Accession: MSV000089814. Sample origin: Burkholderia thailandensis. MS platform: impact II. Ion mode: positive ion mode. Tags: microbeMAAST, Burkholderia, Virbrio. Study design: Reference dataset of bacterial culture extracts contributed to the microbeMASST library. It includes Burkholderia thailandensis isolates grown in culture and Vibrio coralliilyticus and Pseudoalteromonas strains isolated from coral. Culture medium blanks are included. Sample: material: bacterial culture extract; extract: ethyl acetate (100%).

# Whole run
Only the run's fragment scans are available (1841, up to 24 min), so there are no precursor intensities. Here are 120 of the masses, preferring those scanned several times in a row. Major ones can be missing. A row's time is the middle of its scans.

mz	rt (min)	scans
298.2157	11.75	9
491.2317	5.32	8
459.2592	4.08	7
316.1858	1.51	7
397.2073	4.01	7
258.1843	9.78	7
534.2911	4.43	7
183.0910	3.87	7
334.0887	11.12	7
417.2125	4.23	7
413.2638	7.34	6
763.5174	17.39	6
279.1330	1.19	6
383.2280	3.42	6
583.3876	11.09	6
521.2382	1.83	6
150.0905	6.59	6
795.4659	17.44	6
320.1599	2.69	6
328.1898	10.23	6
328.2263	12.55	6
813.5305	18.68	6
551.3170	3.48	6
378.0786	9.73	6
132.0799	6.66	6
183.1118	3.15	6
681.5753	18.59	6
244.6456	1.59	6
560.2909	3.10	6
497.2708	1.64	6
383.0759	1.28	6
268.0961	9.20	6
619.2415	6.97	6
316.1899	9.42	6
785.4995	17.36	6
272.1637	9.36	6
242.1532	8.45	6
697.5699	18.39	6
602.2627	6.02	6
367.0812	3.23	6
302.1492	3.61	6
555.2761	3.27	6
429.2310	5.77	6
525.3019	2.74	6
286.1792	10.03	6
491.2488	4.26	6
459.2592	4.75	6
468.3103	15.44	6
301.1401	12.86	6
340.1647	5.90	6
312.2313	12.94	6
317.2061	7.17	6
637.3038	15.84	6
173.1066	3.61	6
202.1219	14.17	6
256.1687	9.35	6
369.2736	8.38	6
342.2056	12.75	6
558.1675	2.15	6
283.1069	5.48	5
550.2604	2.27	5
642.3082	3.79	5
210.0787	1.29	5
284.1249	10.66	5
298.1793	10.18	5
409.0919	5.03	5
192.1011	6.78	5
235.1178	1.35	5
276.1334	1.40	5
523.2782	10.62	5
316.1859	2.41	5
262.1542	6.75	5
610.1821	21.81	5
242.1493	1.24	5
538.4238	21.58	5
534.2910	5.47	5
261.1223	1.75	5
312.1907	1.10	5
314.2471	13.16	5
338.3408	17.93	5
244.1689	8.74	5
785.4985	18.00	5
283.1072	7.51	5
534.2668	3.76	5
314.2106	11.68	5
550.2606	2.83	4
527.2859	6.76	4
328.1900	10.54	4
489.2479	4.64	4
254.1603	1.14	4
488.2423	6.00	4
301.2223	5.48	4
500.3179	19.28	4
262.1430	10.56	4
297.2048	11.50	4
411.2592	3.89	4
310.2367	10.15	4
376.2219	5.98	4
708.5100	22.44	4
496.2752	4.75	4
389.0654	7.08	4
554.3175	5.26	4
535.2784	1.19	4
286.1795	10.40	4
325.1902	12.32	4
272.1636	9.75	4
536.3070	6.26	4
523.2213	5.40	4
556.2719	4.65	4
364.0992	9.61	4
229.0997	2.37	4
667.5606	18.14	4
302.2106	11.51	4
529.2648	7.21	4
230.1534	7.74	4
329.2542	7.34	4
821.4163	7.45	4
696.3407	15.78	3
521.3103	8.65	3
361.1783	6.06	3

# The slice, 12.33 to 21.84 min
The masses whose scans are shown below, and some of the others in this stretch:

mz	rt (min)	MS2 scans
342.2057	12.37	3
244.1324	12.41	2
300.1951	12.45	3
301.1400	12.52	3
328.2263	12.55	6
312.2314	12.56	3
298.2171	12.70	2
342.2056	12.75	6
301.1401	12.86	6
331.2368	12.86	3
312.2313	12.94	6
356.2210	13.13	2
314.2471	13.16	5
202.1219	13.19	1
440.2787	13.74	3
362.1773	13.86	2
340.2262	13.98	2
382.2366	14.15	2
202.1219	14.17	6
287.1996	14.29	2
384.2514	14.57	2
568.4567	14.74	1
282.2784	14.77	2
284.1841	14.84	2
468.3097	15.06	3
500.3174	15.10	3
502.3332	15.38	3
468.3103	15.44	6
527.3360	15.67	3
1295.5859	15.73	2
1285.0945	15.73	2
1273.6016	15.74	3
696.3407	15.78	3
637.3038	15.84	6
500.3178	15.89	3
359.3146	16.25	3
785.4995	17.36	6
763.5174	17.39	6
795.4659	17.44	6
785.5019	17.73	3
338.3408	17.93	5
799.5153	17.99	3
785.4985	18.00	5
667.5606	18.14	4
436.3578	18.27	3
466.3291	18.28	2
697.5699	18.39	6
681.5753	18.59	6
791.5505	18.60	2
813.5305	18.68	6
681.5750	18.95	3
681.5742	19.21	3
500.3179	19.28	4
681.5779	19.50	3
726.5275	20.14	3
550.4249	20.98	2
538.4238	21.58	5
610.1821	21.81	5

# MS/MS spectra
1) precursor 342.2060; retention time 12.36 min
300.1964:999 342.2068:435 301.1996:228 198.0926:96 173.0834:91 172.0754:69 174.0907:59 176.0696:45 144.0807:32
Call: Composition C21H28NO3+; not identified further. Likely class: Quinolines and derivatives.
Fragment ions: m/z 172.0754 C11H10NO+ (loss of C10H18O2); m/z 174.0907 C11H12NO+ (loss of C10H16O2); m/z 176.0696 C10H10NO2+ (loss of C11H18O); m/z 300.1964 C19H26NO2+ (loss of C2H2O); m/z 342.2068 C21H28NO3+ precursor

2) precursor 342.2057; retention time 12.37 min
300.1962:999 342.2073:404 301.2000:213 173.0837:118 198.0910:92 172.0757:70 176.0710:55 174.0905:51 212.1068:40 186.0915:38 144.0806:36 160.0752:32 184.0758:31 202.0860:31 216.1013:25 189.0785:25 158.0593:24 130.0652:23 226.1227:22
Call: Composition C21H28NO3+; not identified further.
Fragment ions: m/z 172.0757 C11H10NO+ (loss of C10H18O2); m/z 173.0837 C11H11NO+•; m/z 174.0905 C11H12NO+ (loss of C10H16O2); m/z 176.0710 C10H10NO2+ (loss of C11H18O); m/z 198.0910 C13H12NO+ (loss of C8H16O2); m/z 300.1962 C19H26NO2+ (loss of C2H2O); m/z 342.2073 C21H28NO3+ precursor

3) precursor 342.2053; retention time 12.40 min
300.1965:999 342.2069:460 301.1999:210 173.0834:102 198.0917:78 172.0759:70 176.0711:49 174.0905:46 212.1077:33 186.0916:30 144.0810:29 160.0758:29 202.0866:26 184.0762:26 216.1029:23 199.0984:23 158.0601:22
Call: Composition C21H28NO3+; not identified further.

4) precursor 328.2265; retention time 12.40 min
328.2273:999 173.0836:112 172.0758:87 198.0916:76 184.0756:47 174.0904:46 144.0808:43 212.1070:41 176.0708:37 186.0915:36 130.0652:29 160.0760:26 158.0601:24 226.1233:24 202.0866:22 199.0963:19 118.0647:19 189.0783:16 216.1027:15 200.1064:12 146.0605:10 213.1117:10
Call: Ion C21H30NO2+; neutral C21H29NO2, RDBE 8; structure open.
Fragment ions: m/z 118.0647 C8H8N+; m/z 130.0652 C9H8N+ (loss of C12H22O2); m/z 144.0808 C10H10N+ (loss of C11H20O2); m/z 146.0605 C9H8NO+ (loss of C12H22O); m/z 158.0601 C10H8NO+ (loss of C11H22O); m/z 160.0760 C10H10NO+ (loss of C11H20O); m/z 172.0758 C11H10NO+ (loss of C10H20O); m/z 173.0836 C11H11NO+•; m/z 174.0904 C11H12NO+ (loss of C10H18O); m/z 176.0708 C10H10NO2+ (loss of C11H20); m/z 184.0756 C12H10NO+ (loss of C9H20O); m/z 186.0915 C12H12NO+ (loss of C9H18O); m/z 189.0783 C11H11NO2+•; m/z 198.0916 C13H12NO+ (loss of C8H18O); m/z 200.1064 C13H14NO+ (loss of C8H16O); m/z 202.0866 C12H12NO2+ (loss of C9H18); m/z 212.1070 C14H14NO+ (loss of C7H16O); m/z 328.2273 C21H30NO2+ precursor

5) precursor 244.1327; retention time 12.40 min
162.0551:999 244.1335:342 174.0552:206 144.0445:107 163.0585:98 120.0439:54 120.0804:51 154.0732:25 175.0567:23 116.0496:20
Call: Composition C15H18NO2+; not identified further.
Fragment ions: m/z 120.0439 C7H6NO+ (loss of C8H12O); m/z 120.0804 C8H10N+ (loss of C7H8O2); m/z 144.0445 C9H6NO+ (loss of C6H12O); m/z 162.0551 C9H8NO2+ (loss of C6H10); m/z 174.0552 C10H8NO2+ (loss of C5H10); m/z 244.1335 C15H18NO2+ precursor

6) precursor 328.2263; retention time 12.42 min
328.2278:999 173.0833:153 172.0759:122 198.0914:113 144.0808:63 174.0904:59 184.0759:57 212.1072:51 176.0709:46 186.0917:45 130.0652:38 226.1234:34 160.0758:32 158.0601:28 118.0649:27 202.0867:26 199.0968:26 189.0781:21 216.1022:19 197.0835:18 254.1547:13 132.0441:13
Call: Level 3: related to the [M+H]+ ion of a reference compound, CCCCCCC=CCc1c(C)c(O)c2ccccc2[n+]1[O-], with +C2H4 (+28.0313 Da). (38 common, 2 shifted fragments) Ion C21H30NO2+, neutral C21H29NO2.
Fragment ions: m/z 118.0649 C8H8N+; m/z 130.0652 C9H8N+ (loss of C12H22O2); m/z 132.0441 C8H6NO+ (loss of C13H24O); m/z 144.0808 C10H10N+ (loss of C11H20O2); m/z 158.0601 C10H8NO+ (loss of C11H22O); m/z 160.0758 C10H10NO+ (loss of C11H20O); m/z 172.0759 C11H10NO+ (loss of C10H20O); m/z 173.0833 C11H11NO+•; m/z 174.0904 C11H12NO+ (loss of C10H18O); m/z 176.0709 C10H10NO2+ (loss of C11H20); m/z 184.0759 C12H10NO+ (loss of C9H20O); m/z 186.0917 C12H12NO+ (loss of C9H18O); m/z 189.0781 C11H11NO2+•; m/z 197.0835 C13H11NO+•; m/z 198.0914 C13H12NO+ (loss of C8H18O); m/z 202.0867 C12H12NO2+ (loss of C9H18); m/z 212.1072 C14H14NO+ (loss of C7H16O); m/z 216.1022 C13H14NO2+ (loss of C8H16); m/z 328.2278 C21H30NO2+ precursor

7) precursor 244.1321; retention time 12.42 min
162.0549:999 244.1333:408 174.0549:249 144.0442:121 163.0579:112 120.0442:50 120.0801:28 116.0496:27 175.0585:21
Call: Composition C15H18NO2+; not identified further.
Fragment ions: m/z 120.0442 C7H6NO+ (loss of C8H12O); m/z 144.0442 C9H6NO+ (loss of C6H12O); m/z 162.0549 C9H8NO2+ (loss of C6H10); m/z 174.0549 C10H8NO2+ (loss of C5H10); m/z 244.1333 C15H18NO2+ precursor

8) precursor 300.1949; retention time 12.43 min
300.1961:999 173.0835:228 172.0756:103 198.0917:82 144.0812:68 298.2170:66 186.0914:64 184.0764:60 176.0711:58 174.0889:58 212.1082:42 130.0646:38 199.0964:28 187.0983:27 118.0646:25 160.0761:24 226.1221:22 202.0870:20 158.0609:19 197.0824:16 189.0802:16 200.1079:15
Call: Composition C19H26NO2+; not identified further.
Fragment ions: m/z 118.0646 C8H8N+ (loss of C11H18O2); m/z 130.0646 C9H8N+ (loss of C10H18O2); m/z 144.0812 C10H10N+ (loss of C9H16O2); m/z 160.0761 C10H10NO+ (loss of C9H16O); m/z 172.0756 C11H10NO+ (loss of C8H16O); m/z 173.0835 C11H11NO+•; m/z 176.0711 C10H10NO2+ (loss of C9H16); m/z 186.0914 C12H12NO+ (loss of C7H14O); m/z 187.0983 C12H13NO+•; m/z 198.0917 C13H12NO+ (loss of C6H14O); m/z 226.1221 C15H16NO+ (loss of C4H10O); m/z 300.1961 C19H26NO2+ precursor

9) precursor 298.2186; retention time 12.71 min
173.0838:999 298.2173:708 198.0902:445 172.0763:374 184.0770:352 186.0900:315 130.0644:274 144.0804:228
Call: No annotation.

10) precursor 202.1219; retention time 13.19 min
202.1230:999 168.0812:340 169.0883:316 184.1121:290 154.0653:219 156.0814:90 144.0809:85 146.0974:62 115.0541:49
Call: Likely formula C13H15NO ([M+H]+, ion C13H16NO+).
Fragment ions: m/z 115.0541 C9H7+ (loss of C4H9NO); m/z 144.0809 C10H10N+ (loss of C3H6O); m/z 154.0653 C11H8N+; m/z 156.0814 C11H10N+ (loss of C2H6O); m/z 168.0812 C12H10N+; m/z 169.0883 C12H11N+•; m/z 184.1121 C13H14N+ (loss of H2O); m/z 202.1230 C13H16NO+ precursor

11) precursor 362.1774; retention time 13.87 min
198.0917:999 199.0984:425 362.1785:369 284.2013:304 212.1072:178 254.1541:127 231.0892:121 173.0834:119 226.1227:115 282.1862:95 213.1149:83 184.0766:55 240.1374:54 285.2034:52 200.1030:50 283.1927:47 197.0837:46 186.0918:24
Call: Tentative formulas, best first: C20H28NO3S+, score 0.61. If right, neutral C20H27NO3S, [M+H]+. If C20H28NO3S+: assigned product ions: 284.2013 C19H26NO+, 254.1541 C17H20NO+, 240.1374 C16H18NO+, 226.1227 C15H16NO+, 212.1072 C14H14NO+, 198.0917 C13H12NO+.

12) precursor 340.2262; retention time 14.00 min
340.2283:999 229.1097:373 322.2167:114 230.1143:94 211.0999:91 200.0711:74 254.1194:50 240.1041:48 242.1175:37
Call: Likely formula C22H29NO2 ([M+H]+, ion C22H30NO2+).
Fragment ions: m/z 200.0711 C12H10NO2+ (loss of C10H20); m/z 229.1097 C14H15NO2+•; m/z 242.1175 C15H16NO2+ (loss of C7H14); m/z 322.2167 C22H28NO+ (loss of H2O); m/z 340.2283 C22H30NO2+ precursor

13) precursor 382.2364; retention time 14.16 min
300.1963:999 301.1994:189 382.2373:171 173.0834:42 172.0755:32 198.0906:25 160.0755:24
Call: Best ion formula, uncertain: C24H32NO3+.
Fragment ions: m/z 300.1963 C19H26NO2+ (loss of C5H6O); m/z 382.2373 C24H32NO3+ precursor

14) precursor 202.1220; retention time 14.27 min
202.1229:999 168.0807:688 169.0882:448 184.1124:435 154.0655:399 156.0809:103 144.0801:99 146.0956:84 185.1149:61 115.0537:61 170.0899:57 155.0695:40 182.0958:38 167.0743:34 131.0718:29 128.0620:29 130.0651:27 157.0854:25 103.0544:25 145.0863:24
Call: Likely formula C13H15NO ([M+H]+, ion C13H16NO+).
Fragment ions: m/z 115.0537 C9H7+ (loss of C4H9NO); m/z 144.0801 C10H10N+ (loss of C3H6O); m/z 146.0956 C10H12N+ (loss of C3H4O); m/z 154.0655 C11H8N+; m/z 156.0809 C11H10N+ (loss of C2H6O); m/z 168.0807 C12H10N+; m/z 169.0882 C12H11N+•; m/z 184.1124 C13H14N+ (loss of H2O); m/z 202.1229 C13H16NO+ precursor

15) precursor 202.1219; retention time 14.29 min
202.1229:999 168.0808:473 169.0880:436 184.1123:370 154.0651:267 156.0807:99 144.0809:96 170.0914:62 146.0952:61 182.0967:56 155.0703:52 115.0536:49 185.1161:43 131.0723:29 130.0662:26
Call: Likely formula C13H15NO ([M+H]+, ion C13H16NO+).
Fragment ions: m/z 115.0536 C9H7+ (loss of C4H9NO); m/z 144.0809 C10H10N+ (loss of C3H6O); m/z 146.0952 C10H12N+ (loss of C3H4O); m/z 154.0651 C11H8N+; m/z 156.0807 C11H10N+ (loss of C2H6O); m/z 168.0808 C12H10N+; m/z 169.0880 C12H11N+•; m/z 184.1123 C13H14N+ (loss of H2O); m/z 202.1229 C13H16NO+ precursor

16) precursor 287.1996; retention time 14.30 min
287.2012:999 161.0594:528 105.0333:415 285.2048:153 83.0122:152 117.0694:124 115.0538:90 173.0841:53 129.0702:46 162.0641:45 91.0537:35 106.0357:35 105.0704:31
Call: Best ion formula, uncertain: C19H27O2+.
Fragment ions: m/z 83.0122 C4H3O2+; m/z 91.0537 C7H7+ (loss of C12H20O2); m/z 105.0333 C7H5O+ (loss of C12H22O); m/z 105.0704 C8H9+ (loss of C11H18O2); m/z 115.0538 C9H7+ (loss of C10H20O2); m/z 117.0694 C9H9+ (loss of C10H18O2); m/z 129.0702 C10H9+ (loss of C9H18O2); m/z 161.0594 C10H9O2+ (loss of C9H18); m/z 287.2012 C19H27O2+ precursor

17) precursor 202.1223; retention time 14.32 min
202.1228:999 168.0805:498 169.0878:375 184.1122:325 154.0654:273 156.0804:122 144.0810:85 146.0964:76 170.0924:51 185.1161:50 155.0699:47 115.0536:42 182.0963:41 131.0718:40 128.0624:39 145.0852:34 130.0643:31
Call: Likely formula C13H15NO ([M+H]+, ion C13H16NO+).
Fragment ions: m/z 115.0536 C9H7+ (loss of C4H9NO); m/z 130.0643 C9H8N+ (loss of C4H8O); m/z 144.0810 C10H10N+ (loss of C3H6O); m/z 146.0964 C10H12N+ (loss of C3H4O); m/z 154.0654 C11H8N+; m/z 156.0804 C11H10N+ (loss of C2H6O); m/z 168.0805 C12H10N+; m/z 169.0878 C12H11N+•; m/z 184.1122 C13H14N+ (loss of H2O); m/z 202.1228 C13H16NO+ precursor

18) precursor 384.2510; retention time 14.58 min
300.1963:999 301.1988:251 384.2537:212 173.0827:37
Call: Best ion formula, uncertain: C24H34NO3+.
Fragment ions: m/z 300.1963 C19H26NO2+ (loss of C5H8O); m/z 384.2537 C24H34NO3+ precursor

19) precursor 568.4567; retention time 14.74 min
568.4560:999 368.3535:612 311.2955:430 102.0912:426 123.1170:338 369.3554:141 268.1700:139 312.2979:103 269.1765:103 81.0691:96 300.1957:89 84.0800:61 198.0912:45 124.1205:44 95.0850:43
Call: Likely formula C33H61NO6 ([M+H]+, ion C33H62NO6+).

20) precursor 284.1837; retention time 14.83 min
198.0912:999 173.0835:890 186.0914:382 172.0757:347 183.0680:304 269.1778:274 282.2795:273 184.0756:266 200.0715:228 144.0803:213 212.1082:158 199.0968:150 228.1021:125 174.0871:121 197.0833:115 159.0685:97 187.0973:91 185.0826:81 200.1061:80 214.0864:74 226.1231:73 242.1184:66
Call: Unknown.

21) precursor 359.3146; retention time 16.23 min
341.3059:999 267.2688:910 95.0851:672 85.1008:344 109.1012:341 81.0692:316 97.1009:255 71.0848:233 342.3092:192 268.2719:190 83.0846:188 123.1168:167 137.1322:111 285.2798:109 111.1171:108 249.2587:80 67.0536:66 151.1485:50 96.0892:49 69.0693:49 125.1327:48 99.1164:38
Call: C21H42O4, seen as [M+H]+: MG 18:0. Branching and the place of the chain on the backbone are not determined. (monoacylglycerol).
Fragment ions: m/z 67.0536 C5H7+; m/z 69.0693 C5H9+; m/z 71.0848 C5H11+; m/z 81.0692 C6H9+; m/z 83.0846 C6H11+; m/z 85.1008 C6H13+; m/z 95.0851 C7H11+; m/z 97.1009 C7H13+; m/z 99.1164 C7H15+; m/z 109.1012 C8H13+; m/z 111.1171 C8H15+; m/z 123.1168 C9H15+; m/z 125.1327 C9H17+; m/z 137.1322 C10H17+; m/z 151.1485 C11H19+; m/z 267.2688 C18H35O+ (loss of C3H8O3)

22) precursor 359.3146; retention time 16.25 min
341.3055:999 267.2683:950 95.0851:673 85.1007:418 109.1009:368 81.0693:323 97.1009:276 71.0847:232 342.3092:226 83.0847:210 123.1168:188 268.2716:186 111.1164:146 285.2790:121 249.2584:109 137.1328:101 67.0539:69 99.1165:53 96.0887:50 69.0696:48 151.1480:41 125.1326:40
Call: C21H42O4, seen as [M+H]+: MG 18:0. (monoacylglycerol).
Fragment ions: m/z 67.0539 C5H7+; m/z 69.0696 C5H9+; m/z 71.0847 C5H11+; m/z 81.0693 C6H9+; m/z 83.0847 C6H11+; m/z 85.1007 C6H13+; m/z 95.0851 C7H11+; m/z 97.1009 C7H13+; m/z 99.1165 C7H15+; m/z 109.1009 C8H13+; m/z 111.1164 C8H15+; m/z 123.1168 C9H15+; m/z 125.1326 C9H17+; m/z 137.1328 C10H17+; m/z 151.1480 C11H19+; m/z 267.2683 C18H35O+ (loss of C3H8O3); m/z 285.2790 C18H37O2+ (loss of C3H6O2); m/z 341.3055 C21H41O3+ (loss of H2O)

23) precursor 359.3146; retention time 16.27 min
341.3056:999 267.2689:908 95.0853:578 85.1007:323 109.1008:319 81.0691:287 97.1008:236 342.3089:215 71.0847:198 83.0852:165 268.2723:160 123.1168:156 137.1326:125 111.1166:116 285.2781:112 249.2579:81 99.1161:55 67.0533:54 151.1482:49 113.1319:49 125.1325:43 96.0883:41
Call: Likely the lipid MG 18:0 (C21H42O4, [M+H]+).
Fragment ions: m/z 67.0533 C5H7+; m/z 71.0847 C5H11+; m/z 81.0691 C6H9+; m/z 83.0852 C6H11+; m/z 85.1007 C6H13+; m/z 95.0853 C7H11+; m/z 97.1008 C7H13+; m/z 99.1161 C7H15+; m/z 109.1008 C8H13+; m/z 111.1166 C8H15+; m/z 113.1319 C8H17+; m/z 123.1168 C9H15+; m/z 125.1325 C9H17+; m/z 137.1326 C10H17+; m/z 151.1482 C11H19+; m/z 249.2579 C18H33+; m/z 285.2781 C18H37O2+ (loss of C3H6O2); m/z 341.3056 C21H41O3+ (loss of H2O)

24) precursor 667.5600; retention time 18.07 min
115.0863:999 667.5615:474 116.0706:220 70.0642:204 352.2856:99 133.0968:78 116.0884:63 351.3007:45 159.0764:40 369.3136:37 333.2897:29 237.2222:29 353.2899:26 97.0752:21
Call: Likely formula C39H74N2O6 ([M+H]+, ion C39H75N2O6+).
Chance of each structure for C39H74N2O6 [M+H]+: CCCCCCC=CCCCCCCCC(O)CC(=O)OC(CCCCCCCCCCCCC)CC(=O)NC(CCCN)C(=O)O (in silico) 0.11; something else 0.89
Fragment ions: m/z 70.0642 C4H8N+; m/z 115.0863 C5H11N2O+; m/z 116.0706 C5H10NO2+; m/z 133.0968 C5H13N2O2+; m/z 159.0764 C6H11N2O3+; m/z 351.3007 C21H39N2O2+; m/z 667.5615 C39H75N2O6+ precursor

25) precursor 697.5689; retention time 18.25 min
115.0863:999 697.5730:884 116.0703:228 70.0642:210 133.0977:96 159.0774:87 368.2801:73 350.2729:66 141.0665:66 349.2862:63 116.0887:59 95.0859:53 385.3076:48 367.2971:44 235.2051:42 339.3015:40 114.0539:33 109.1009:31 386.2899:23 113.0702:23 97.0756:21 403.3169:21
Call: Likely formula C40H76N2O7 ([M+H]+, ion C40H77N2O7+). Likely class: Carboxylic acids and derivatives.
Fragment ions: m/z 70.0642 C4H8N+; m/z 95.0859 C7H11+; m/z 115.0863 C5H11N2O+; m/z 116.0703 C5H10NO2+; m/z 133.0977 C5H13N2O2+; m/z 141.0665 C6H9N2O2+; m/z 235.2051 C16H27O+; m/z 368.2801 C21H38NO4+; m/z 697.5730 C40H77N2O7+ precursor

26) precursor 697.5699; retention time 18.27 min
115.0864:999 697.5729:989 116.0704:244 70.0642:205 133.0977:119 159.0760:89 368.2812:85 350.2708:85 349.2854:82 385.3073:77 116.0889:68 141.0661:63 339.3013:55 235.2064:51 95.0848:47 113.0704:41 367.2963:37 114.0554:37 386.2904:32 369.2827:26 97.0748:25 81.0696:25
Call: Likely formula C40H76N2O7 ([M+H]+, ion C40H77N2O7+).
Fragment ions: m/z 70.0642 C4H8N+; m/z 95.0848 C7H11+; m/z 113.0704 C5H9N2O+; m/z 115.0864 C5H11N2O+; m/z 116.0704 C5H10NO2+; m/z 133.0977 C5H13N2O2+; m/z 141.0661 C6H9N2O2+; m/z 159.0760 C6H11N2O3+; m/z 339.3013 C20H39N2O2+; m/z 349.2854 C21H37N2O2+; m/z 697.5729 C40H77N2O7+ precursor

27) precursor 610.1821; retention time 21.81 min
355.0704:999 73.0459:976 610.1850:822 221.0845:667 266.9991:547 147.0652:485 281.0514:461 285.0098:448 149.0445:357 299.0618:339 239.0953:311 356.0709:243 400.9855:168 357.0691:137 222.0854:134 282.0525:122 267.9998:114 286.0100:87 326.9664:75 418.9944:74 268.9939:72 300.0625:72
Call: Low-mass fragments fit 149.0445 C5H9O5+, 147.0652 C6H11O4+.

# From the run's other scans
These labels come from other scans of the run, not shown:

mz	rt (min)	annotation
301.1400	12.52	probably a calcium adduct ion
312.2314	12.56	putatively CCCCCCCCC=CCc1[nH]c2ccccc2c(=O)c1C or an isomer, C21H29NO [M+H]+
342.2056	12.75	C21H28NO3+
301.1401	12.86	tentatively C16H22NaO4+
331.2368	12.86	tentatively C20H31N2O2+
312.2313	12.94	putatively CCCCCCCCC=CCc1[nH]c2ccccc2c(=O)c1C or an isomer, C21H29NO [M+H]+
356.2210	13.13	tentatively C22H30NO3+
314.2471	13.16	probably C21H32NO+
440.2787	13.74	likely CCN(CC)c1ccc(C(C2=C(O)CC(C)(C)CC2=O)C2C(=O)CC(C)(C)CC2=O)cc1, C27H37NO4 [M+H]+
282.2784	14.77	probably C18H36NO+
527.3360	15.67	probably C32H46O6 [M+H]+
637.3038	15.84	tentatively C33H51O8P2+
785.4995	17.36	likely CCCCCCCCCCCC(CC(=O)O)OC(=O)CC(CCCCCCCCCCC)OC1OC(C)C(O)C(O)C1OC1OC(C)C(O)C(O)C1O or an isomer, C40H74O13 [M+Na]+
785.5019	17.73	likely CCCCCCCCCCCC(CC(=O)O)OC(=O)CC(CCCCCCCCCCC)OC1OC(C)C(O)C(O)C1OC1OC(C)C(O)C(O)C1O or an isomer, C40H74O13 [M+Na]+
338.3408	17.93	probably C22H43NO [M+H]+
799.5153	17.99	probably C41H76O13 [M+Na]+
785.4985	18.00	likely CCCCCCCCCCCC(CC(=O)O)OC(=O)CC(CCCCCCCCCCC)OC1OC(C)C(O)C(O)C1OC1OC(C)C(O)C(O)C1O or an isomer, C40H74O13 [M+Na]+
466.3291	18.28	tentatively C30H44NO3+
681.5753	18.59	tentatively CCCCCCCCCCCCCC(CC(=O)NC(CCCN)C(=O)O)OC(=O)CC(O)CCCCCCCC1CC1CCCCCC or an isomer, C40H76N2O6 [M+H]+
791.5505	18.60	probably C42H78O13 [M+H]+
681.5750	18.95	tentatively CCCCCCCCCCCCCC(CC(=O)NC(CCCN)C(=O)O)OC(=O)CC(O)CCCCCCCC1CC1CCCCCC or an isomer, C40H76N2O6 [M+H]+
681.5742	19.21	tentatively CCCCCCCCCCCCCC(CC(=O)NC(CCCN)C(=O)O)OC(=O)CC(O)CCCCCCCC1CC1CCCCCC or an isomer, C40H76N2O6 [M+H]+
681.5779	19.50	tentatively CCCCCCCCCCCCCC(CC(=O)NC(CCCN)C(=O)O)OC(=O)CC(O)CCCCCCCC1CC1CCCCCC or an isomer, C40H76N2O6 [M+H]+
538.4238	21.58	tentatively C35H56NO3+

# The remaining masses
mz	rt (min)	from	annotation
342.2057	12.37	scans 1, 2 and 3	C21H28NO3+
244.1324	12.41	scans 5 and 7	C15H18NO2+
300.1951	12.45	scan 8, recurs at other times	C19H26NO2+ (perhaps background, or a peak's tail)
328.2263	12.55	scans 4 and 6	probably C21H29NO2 [M+H]+
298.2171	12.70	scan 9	unlabelled
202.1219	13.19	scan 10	probably C13H15NO [M+H]+
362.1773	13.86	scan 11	unlabelled
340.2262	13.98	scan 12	probably C22H29NO2 [M+H]+
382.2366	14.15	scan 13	tentatively C24H32NO3+
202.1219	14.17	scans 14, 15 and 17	probably C13H15NO [M+H]+
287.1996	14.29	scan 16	tentatively C19H27O2+
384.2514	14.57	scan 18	tentatively C24H34NO3+
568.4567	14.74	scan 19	probably C33H61NO6 [M+H]+
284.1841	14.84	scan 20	unlabelled
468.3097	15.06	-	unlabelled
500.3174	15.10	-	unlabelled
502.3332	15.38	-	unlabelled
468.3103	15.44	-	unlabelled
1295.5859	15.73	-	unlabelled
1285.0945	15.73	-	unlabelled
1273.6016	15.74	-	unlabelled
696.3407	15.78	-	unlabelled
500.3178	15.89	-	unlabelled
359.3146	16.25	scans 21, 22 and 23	putatively MG 18:0, C21H42O4 [M+H]+
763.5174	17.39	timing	probably [M+H]+ of the molecule that gives 785.4995 (C40H74O13)
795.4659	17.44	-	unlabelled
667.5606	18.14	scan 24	probably C39H74N2O6 [M+H]+
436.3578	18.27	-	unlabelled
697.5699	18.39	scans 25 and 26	probably C40H76N2O7 [M+H]+
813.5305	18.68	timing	probably [M+Na]+ of the molecule that gives 791.5505 (C42H78O13)
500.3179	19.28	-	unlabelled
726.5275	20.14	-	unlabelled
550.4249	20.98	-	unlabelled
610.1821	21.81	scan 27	unlabelled

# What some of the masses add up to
- At 17.36 min, 2 masses probably come from one molecule, likely CCCCCCCCCCCC(CC(=O)O)OC(=O)CC(CCCCCCCCCCC)OC1OC(C)C(O)C(O)C1OC1OC(C)C(O)C(O)C1O or an isomer (C40H74O13): 785.4995 [M+Na]+ and 763.5174 [M+H]+.
- At 18.60 min, 2 masses probably come from one molecule, C42H78O13: 791.5505 [M+H]+ and 813.5305 [M+Na]+.